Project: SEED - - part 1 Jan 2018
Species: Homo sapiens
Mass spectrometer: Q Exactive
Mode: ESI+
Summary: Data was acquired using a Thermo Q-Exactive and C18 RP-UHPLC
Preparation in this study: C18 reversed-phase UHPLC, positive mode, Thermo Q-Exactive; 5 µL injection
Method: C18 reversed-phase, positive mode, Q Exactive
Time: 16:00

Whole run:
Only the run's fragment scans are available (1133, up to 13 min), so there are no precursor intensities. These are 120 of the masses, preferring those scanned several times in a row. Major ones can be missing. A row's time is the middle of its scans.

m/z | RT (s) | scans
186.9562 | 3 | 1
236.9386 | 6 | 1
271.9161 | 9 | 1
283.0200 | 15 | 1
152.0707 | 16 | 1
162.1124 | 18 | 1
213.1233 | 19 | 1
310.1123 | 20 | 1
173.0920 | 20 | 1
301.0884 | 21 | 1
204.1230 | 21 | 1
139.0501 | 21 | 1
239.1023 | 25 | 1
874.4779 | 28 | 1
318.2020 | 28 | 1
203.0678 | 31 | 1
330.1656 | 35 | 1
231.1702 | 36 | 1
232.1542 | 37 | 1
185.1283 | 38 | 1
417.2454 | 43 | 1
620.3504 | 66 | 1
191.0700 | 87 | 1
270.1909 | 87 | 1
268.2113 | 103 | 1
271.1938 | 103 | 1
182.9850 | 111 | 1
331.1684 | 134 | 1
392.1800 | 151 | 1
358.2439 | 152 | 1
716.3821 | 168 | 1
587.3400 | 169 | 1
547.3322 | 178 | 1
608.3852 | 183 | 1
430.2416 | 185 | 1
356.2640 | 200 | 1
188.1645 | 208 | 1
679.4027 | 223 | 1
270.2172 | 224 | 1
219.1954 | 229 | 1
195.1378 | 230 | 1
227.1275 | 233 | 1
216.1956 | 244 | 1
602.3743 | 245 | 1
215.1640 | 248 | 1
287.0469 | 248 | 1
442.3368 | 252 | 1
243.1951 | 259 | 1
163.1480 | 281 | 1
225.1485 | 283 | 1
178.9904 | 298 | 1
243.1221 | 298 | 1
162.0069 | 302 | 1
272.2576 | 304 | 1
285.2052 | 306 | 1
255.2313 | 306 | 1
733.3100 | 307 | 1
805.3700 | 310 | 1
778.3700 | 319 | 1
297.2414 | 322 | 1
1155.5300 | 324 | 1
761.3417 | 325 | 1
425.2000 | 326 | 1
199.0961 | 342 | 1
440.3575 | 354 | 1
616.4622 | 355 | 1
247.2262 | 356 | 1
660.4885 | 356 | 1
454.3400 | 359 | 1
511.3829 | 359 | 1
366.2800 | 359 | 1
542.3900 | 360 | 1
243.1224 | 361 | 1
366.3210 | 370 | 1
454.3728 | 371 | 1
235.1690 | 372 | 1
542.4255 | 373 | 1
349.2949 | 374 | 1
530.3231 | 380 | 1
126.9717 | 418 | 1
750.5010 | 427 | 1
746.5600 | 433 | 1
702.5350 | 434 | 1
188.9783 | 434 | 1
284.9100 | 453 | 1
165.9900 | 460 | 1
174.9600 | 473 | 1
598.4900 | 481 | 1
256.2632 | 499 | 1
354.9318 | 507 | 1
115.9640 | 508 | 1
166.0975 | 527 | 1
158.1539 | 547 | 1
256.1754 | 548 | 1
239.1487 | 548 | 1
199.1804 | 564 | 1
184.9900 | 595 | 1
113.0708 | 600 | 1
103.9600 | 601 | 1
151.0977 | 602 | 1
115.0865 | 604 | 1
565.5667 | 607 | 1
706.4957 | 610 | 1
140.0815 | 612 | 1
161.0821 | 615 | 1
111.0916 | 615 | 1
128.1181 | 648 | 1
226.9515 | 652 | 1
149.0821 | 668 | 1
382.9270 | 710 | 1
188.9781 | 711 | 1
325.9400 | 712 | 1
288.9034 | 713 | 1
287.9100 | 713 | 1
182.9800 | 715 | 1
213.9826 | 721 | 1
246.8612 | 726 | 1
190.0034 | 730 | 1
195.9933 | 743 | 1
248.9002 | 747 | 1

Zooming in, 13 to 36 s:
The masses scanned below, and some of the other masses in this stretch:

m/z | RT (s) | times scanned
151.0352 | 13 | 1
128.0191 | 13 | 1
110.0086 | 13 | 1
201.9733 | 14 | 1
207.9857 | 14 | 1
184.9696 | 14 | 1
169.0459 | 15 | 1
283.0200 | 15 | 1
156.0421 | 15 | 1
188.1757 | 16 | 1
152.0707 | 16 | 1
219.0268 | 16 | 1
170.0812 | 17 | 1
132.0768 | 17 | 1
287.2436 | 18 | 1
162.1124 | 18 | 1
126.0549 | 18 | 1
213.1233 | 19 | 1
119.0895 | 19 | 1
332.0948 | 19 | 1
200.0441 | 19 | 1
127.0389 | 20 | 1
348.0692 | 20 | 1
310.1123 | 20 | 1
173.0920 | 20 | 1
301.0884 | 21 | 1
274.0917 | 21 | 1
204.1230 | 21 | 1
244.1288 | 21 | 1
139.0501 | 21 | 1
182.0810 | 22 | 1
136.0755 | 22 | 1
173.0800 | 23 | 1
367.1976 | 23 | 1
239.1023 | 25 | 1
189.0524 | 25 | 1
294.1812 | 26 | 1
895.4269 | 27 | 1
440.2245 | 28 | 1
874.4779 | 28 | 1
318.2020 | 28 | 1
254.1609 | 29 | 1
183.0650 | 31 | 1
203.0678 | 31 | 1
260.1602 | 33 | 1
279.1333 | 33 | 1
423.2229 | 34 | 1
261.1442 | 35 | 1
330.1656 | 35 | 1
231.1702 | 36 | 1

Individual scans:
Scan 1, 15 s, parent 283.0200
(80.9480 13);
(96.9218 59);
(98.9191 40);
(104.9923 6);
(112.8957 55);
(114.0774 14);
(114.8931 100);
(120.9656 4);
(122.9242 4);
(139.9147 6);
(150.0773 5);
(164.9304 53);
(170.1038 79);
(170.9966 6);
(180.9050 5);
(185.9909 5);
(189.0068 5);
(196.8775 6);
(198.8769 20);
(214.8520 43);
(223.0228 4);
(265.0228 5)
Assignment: Likely inorganic or metal-containing ion.

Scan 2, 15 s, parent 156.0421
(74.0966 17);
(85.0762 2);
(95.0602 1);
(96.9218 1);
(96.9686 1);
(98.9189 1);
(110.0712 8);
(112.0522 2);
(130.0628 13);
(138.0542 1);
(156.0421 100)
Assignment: No confident match or formula.

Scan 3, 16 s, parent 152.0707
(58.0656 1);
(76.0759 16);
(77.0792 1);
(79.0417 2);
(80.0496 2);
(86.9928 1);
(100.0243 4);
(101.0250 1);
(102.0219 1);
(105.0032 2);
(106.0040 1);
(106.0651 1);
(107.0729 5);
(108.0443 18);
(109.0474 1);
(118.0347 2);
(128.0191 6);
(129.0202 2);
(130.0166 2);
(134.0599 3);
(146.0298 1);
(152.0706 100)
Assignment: Likely formula C8H9NO2 ([M+H]+, ion C8H10NO2+).

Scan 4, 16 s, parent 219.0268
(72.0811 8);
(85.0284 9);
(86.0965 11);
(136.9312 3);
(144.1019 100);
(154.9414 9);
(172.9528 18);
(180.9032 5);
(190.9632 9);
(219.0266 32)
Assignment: By mass alone: 85.0284 C4H5O2+.

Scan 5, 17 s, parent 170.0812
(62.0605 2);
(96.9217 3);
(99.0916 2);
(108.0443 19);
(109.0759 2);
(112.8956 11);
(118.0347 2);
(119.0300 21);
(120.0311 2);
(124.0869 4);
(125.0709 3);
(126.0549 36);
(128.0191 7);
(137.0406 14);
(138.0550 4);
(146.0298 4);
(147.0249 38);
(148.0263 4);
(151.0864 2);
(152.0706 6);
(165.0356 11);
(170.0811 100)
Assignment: The ion is C8H12NO3+. This ion alone may not settle the call.

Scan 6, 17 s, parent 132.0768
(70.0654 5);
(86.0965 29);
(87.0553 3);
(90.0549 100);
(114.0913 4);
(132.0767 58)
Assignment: [M+H]+ of C4H9N3O2, probably Creatine, CN(CC(=O)O)C(=N)N.
Structure candidates for C4H9N3O2 [M+H]+, most likely first:
  Creatine, CN(CC(=O)O)C(=N)N 89%
  something else 11%
Peak assignments:
  90.0549: C3H8NO2+ (CH2N2 lost)
  132.0767: C4H10N3O2+ (precursor)

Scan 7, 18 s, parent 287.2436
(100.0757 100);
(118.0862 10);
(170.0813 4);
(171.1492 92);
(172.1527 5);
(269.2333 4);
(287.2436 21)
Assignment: [M+H]+ of C14H30N4O2, probably N1,N12-Diacetylspermine, CC(=O)NCCCNCCCCNCCCNC(C)=O.
Structure candidates for C14H30N4O2 [M+H]+, most likely first:
  N1,N12-Diacetylspermine, CC(=O)NCCCNCCCCNCCCNC(C)=O 73%
  something else 27%
Peak assignments:
  100.0757: C5H10NO+
  118.0862: C5H12NO2+
  171.1492: C9H19N2O+
  269.2333: C14H29N4O+ (H2O lost)
  287.2436: C14H31N4O2+ (precursor)

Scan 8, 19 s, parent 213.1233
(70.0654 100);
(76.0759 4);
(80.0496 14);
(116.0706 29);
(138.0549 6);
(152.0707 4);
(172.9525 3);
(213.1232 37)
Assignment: Likely Pro-Pro, O=C(O)C1CCCN1C(=O)C1CCCN1 or a close isomer (C10H16N2O3, [M+H]+).
Peak assignments:
  70.0654: C4H8N+
  76.0759: C3H10NO+
  80.0496: C5H6N+
  116.0706: C5H10NO2+ (C5H7NO lost)
  138.0549: C7H8NO2+ (C3H9NO lost)
  213.1232: C10H17N2O3+ (precursor)

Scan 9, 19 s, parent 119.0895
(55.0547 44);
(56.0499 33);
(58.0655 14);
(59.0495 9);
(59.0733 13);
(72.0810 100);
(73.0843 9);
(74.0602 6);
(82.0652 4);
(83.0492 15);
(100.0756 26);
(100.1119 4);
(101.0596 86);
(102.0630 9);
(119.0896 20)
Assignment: No confident match or formula.

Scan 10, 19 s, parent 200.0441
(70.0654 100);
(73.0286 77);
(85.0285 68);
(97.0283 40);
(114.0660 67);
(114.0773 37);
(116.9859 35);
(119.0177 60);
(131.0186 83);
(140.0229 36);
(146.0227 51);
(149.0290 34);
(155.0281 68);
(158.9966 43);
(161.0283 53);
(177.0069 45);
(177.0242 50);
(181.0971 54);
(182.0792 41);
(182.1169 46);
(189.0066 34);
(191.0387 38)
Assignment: Neutral losses: C2H4O2 to 140.0229. By mass alone: 97.0283 C5H5O2+.

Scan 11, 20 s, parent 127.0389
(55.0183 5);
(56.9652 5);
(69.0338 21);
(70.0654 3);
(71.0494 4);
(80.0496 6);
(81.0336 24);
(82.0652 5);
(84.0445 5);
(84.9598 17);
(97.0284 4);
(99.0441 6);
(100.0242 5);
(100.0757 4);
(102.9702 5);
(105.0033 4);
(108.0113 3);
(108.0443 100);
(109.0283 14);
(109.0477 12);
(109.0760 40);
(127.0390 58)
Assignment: The ion is C6H7O3+.

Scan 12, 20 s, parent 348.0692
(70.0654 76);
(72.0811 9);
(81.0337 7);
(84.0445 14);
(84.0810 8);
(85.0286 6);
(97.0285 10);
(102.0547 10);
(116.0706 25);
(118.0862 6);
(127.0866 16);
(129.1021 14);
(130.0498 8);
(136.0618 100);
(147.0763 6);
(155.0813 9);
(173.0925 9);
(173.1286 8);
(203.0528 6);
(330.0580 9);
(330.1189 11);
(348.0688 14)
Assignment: Tentative formulas, best first: C10H15N5O7P+, score 0.33. By mass alone: 155.0813 C7H11N2O2+, 147.0763 C5H11N2O3+, 136.0618 C5H6N5+, 130.0498 C5H8NO3+, 129.1021 C6H13N2O+, 127.0866 C6H11N2O+, 118.0862 C5H12NO2+, 116.0706 C5H10NO2+, 102.0547 C4H8NO2+, 97.0285 C5H5O2+, 85.0286 C4H5O2+, 84.0810 C5H10N+, 84.0445 C4H6NO+, 81.0337 C5H5O+, 72.0811 C4H10N+, 70.0654 C4H8N+. Commonly read as 136.0618 (protonated adenine), 70.0654 (proline immonium), though other structures fit.

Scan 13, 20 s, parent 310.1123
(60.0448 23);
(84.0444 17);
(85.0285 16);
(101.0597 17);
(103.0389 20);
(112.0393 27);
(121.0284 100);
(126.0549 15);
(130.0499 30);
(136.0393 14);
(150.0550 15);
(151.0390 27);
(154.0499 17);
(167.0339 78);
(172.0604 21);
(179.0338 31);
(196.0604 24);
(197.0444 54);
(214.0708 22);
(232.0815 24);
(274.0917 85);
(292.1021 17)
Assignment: [M+H]+ of N-acetylneuraminate (C11H19NO9); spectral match. CC(=O)NC1C(O)CC(O)(C(=O)O)OC1C(O)C(O)CO The spectrum does not separate it from Aceneuramic acid (CC(=O)NC(C(O)CC(=O)C(=O)O)C(O)C(O)C(O)CO).
Peak assignments:
  60.0448: C2H6NO+
  84.0444: C4H6NO+
  85.0285: C4H5O2+
  103.0389: C4H7O3+
  112.0393: C5H6NO2+
  121.0284: C7H5O2+
  126.0549: C6H8NO2+
  130.0499: C5H8NO3+
  136.0393: C7H6NO2+
  150.0550: C8H8NO2+
  151.0390: C8H7O3+
  154.0499: C7H8NO3+
  167.0339: C8H7O4+
  172.0604: C7H10NO4+
  179.0338: C9H7O4+
  196.0604: C9H10NO4+
  197.0444: C9H9O5+
  214.0708: C9H12NO5+
  232.0815: C9H14NO6+ (C2H6O3 lost)
  274.0917: C11H16NO7+ (2 H2O lost)
  292.1021: C11H18NO8+ (H2O lost)

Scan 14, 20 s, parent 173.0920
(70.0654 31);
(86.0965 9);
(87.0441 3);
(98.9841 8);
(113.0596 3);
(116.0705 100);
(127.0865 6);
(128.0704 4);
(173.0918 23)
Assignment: Likely Glycyl-L-proline, NCC(=O)N1CCCC1C(=O)O or a close isomer (C7H12N2O3, [M+H]+).
Peak assignments:
  70.0654: C4H8N+
  86.0965: C5H12N+ (C2HNO3 lost)
  116.0705: C5H10NO2+ (C2H3NO lost)
  127.0865: C6H11N2O+ (CH2O2 lost)
  128.0704: C6H10NO2+ (CH3NO lost)
  173.0918: C7H13N2O3+ (precursor)

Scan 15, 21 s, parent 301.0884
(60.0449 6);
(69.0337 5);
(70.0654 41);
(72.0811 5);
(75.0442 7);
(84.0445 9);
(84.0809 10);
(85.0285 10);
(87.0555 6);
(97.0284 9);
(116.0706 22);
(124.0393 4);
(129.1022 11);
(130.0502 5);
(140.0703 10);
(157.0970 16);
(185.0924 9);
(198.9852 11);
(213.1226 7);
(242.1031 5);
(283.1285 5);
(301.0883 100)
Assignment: By mass alone: 97.0284 C5H5O2+, 87.0555 C3H7N2O+, 85.0285 C4H5O2+, 84.0809 C5H10N+, 84.0445 C4H6NO+, 75.0442 C3H7O2+, 72.0811 C4H10N+, 70.0654 C4H8N+, 69.0337 C4H5O+, 60.0449 C2H6NO+. Commonly read as 84.0809 (lysine or pipecolate immonium), 84.0445 (glutamate or glutamine fragment), 70.0654 (proline immonium), though other structures fit.

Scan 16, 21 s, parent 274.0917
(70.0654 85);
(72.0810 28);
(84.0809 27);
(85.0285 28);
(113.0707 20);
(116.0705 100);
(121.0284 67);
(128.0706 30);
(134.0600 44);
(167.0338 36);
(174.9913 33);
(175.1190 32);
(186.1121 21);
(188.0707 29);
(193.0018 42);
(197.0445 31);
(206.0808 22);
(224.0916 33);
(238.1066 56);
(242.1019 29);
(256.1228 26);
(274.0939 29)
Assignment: Tentative composition C11H16NO7+.
Structure candidates for C11H17NO8 [M+H-H2O]+, most likely first:
  5-N-Acetyl-2-deoxy-2,3-didehydro-neuraminic acid, CC(=O)NC1C(O)C=C(C(=O)O)OC1C(O)C(O)CO 25%
  something else 75%
Peak assignments:
  70.0654: C4H8N+
  72.0810: C4H10N+
  84.0809: C5H10N+
  85.0285: C4H5O2+
  116.0705: C5H10NO2+
  121.0284: C7H5O2+
  128.0706: C6H10NO2+
  134.0600: C8H8NO+
  167.0338: C8H7O4+
  186.1121: C9H16NO3+ (C2O4 lost)
  197.0445: C9H9O5+ (C2H7NO2 lost)
  274.0939: C11H16NO7+ (precursor)

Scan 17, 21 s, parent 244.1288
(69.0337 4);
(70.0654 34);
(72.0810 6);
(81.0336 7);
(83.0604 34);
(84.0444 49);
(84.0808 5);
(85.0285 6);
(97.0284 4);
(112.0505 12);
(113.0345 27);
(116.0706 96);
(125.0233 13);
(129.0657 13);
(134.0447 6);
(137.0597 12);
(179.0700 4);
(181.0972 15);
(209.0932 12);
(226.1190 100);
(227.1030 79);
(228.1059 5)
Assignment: [M+H]+ of C10H17N3O4; a weak lead is glutaminylproline, NC(=O)CCC(N)C(=O)N1CCCC1C(=O)O or something close to it.
Peak assignments:
  69.0337: C4H5O+
  70.0654: C4H8N+
  72.0810: C4H10N+
  81.0336: C5H5O+
  83.0604: C4H7N2+
  84.0444: C4H6NO+
  84.0808: C5H10N+
  85.0285: C4H5O2+
  97.0284: C5H5O2+
  112.0505: C4H6N3O+
  113.0345: C4H5N2O2+
  116.0706: C5H10NO2+
  125.0233: C6H5O3+
  129.0657: C5H9N2O2+
  134.0447: C4H8NO4+
  137.0597: C8H9O2+
  181.0972: C9H13N2O2+ (CH5NO2 lost)
  226.1190: C10H16N3O3+ (H2O lost)
  227.1030: C10H15N2O4+ (NH3 lost)

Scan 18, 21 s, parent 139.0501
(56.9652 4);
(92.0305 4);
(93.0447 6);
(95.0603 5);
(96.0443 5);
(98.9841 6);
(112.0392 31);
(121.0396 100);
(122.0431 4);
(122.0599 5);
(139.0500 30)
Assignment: [M+H]+ of C6H6N2O2, probably Urocanic acid, O=C(O)C=Cc1cnc[nH]1. Class: Azoles.
Structure candidates for C6H6N2O2 [M+H]+, most likely first:
  Urocanic acid, O=C(O)C=Cc1cnc[nH]1 86%
  something else 14%
Peak assignments:
  93.0447: C5H5N2+ (CH2O2 lost)
  95.0603: C5H7N2+ (CO2 lost)
  96.0443: C5H6NO+ (HNCO lost)
  112.0392: C5H6NO2+ (HCN lost)
  121.0396: C6H5N2O+ (H2O lost)
  139.0500: C6H7N2O2+ (precursor)

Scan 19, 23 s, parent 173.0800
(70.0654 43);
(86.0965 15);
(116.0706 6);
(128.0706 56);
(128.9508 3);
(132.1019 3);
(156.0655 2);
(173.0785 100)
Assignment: By mass alone: 128.0706 C6H10NO2+, 116.0706 C5H10NO2+, 70.0654 C4H8N+. Commonly read as 70.0654 (proline immonium), though other structures fit.

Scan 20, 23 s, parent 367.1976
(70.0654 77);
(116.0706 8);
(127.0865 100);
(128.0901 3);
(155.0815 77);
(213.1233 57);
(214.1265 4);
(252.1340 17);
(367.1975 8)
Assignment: [M+H]+ of C17H26N4O5; a weak lead is NCC(=O)N1CCCC1C(=O)N1CCCC1C(=O)N1CCCC1C(=O)O or something close to it. Class: Polypeptides.
Peak assignments:
  70.0654: C4H8N+
  116.0706: C5H10NO2+
  127.0865: C6H11N2O+
  155.0815: C7H11N2O2+
  213.1233: C10H17N2O3+
  252.1340: C12H18N3O3+
  367.1975: C17H27N4O5+ (precursor)

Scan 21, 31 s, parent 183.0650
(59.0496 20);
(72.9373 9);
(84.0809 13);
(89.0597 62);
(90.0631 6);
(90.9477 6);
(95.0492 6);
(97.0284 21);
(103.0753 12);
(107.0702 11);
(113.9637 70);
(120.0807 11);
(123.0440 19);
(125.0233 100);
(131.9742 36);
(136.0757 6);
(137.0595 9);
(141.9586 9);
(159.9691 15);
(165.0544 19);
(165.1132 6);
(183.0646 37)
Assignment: Neutral losses: H2O to 165.0544, C2H4O2 to 123.0440. By mass alone: 125.0233 C6H5O3+, 123.0440 C7H7O2+, 120.0807 C8H10N+, 107.0702 C4H11O3+, 103.0753 C5H11O2+, 97.0284 C5H5O2+, 95.0492 C6H7O+, 89.0597 C4H9O2+, 59.0496 C3H7O+. Commonly read as 89.0597 (polyethylene glycol unit), though other structures fit.

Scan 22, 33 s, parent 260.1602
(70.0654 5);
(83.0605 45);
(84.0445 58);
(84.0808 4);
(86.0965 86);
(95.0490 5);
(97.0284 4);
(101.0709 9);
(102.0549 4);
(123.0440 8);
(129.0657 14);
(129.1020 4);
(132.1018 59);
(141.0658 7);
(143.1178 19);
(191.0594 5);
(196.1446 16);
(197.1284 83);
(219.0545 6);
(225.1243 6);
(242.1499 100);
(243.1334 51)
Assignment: Likely formula C11H21N3O4 ([M+H]+, ion C11H22N3O4+).
Structure candidates for C11H21N3O4 [M+H]+, most likely first:
  Gln-Ile, CCC(C)C(NC(=O)C(N)CCC(N)=O)C(=O)O 10%
  Gln-Leu, CC(C)CC(NC(=O)C(N)CCC(N)=O)C(=O)O 6%
  something else 84%
Peak assignments:
  70.0654: C4H8N+
  83.0605: C4H7N2+
  84.0445: C4H6NO+
  84.0808: C5H10N+
  86.0965: C5H12N+
  95.0490: C6H7O+
  101.0709: C4H9N2O+
  102.0549: C4H8NO2+
  123.0440: C7H7O2+
  129.0657: C5H9N2O2+
  129.1020: C6H13N2O+
  132.1018: C6H14NO2+
  141.0658: C6H9N2O2+
  143.1178: C7H15N2O+
  196.1446: C10H18N3O+ (CH2O2 + H2O lost)
  197.1284: C10H17N2O2+ (CH5NO2 lost)
  225.1243: C11H17N2O3+ (H2O + NH3 lost)
  242.1499: C11H20N3O3+ (H2O lost)
  243.1334: C11H19N2O4+ (NH3 lost)

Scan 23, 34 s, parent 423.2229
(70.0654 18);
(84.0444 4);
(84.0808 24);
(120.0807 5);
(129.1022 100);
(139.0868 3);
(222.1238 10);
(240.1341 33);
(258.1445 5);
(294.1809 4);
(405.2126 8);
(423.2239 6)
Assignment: Likely Glu-Lys-Phe, NCCCCC(NC(=O)C(N)CCC(=O)O)C(=O)NC(Cc1ccccc1)C(=O)O or a close isomer (C20H30N4O6, [M+H]+).
Peak assignments:
  70.0654: C4H8N+
  84.0808: C5H10N+
  120.0807: C8H10N+
  129.1022: C6H13N2O+
  222.1238: C11H16N3O2+
  240.1341: C11H18N3O3+
  258.1445: C11H20N3O4+
  405.2126: C20H29N4O5+ (H2O lost)
  423.2239: C20H31N4O6+ (precursor)

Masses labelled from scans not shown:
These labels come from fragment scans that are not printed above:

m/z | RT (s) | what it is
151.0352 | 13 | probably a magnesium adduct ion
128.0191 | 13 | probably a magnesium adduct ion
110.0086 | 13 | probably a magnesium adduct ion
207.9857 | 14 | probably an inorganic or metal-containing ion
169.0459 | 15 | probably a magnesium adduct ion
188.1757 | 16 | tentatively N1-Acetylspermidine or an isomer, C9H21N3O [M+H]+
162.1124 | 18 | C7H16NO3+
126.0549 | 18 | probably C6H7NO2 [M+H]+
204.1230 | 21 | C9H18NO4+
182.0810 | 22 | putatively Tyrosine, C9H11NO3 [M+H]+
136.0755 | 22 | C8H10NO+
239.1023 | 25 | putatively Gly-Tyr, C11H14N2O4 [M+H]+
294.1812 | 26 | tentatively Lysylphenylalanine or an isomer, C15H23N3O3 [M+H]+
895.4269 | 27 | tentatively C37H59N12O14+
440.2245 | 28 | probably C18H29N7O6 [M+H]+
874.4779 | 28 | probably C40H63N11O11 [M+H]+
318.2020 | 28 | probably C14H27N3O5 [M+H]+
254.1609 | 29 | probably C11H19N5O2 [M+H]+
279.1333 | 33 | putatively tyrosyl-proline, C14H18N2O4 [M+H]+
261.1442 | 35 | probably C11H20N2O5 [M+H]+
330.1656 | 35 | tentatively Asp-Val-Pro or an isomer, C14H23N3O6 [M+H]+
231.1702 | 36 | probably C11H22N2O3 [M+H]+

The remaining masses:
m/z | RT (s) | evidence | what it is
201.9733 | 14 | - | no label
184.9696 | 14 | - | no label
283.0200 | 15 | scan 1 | probably an inorganic or metal-containing ion
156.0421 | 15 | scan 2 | no label
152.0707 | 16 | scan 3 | probably C8H9NO2 [M+H]+
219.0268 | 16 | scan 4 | no label
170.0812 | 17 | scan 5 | probably C8H12NO3+
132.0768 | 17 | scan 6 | likely Creatine, C4H9N3O2 [M+H]+
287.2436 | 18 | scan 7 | likely N1,N12-Diacetylspermine, C14H30N4O2 [M+H]+
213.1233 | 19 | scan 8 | likely Pro-Pro or an isomer, C10H16N2O3 [M+H]+
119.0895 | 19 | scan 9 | no label
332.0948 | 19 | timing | probably [M+Na]+ of the molecule that gives 310.1123 (putatively N-acetylneuraminate or an isomer)
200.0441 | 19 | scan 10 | no label
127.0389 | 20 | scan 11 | probably C6H7O3+
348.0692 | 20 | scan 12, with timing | probably [M+K]+ of the molecule that gives 310.1123 (putatively N-acetylneuraminate or an isomer)
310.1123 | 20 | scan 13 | putatively N-acetylneuraminate or an isomer, C11H19NO9 [M+H]+
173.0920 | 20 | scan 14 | likely Glycyl-L-proline or an isomer, C7H12N2O3 [M+H]+
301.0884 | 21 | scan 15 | no label
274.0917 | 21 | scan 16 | tentatively C11H16NO7+
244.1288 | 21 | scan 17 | tentatively glutaminylproline or an isomer, C10H17N3O4 [M+H]+
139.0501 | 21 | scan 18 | likely Urocanic acid, C6H6N2O2 [M+H]+
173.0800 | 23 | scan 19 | no label
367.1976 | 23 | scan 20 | tentatively NCC(=O)N1CCCC1C(=O)N1CCCC1C(=O)N1CCCC1C(=O)O or an isomer, C17H26N4O5 [M+H]+
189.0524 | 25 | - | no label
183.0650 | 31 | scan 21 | no label
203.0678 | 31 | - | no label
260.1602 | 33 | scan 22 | probably C11H21N3O4 [M+H]+
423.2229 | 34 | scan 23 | likely Glu-Lys-Phe or an isomer, C20H30N4O6 [M+H]+

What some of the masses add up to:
- At 20 s, 3 masses probably come from one molecule, putatively N-acetylneuraminate or an isomer (C11H19NO9): 310.1123 [M+H]+, 332.0948 [M+Na]+ and 348.0692 [M+K]+.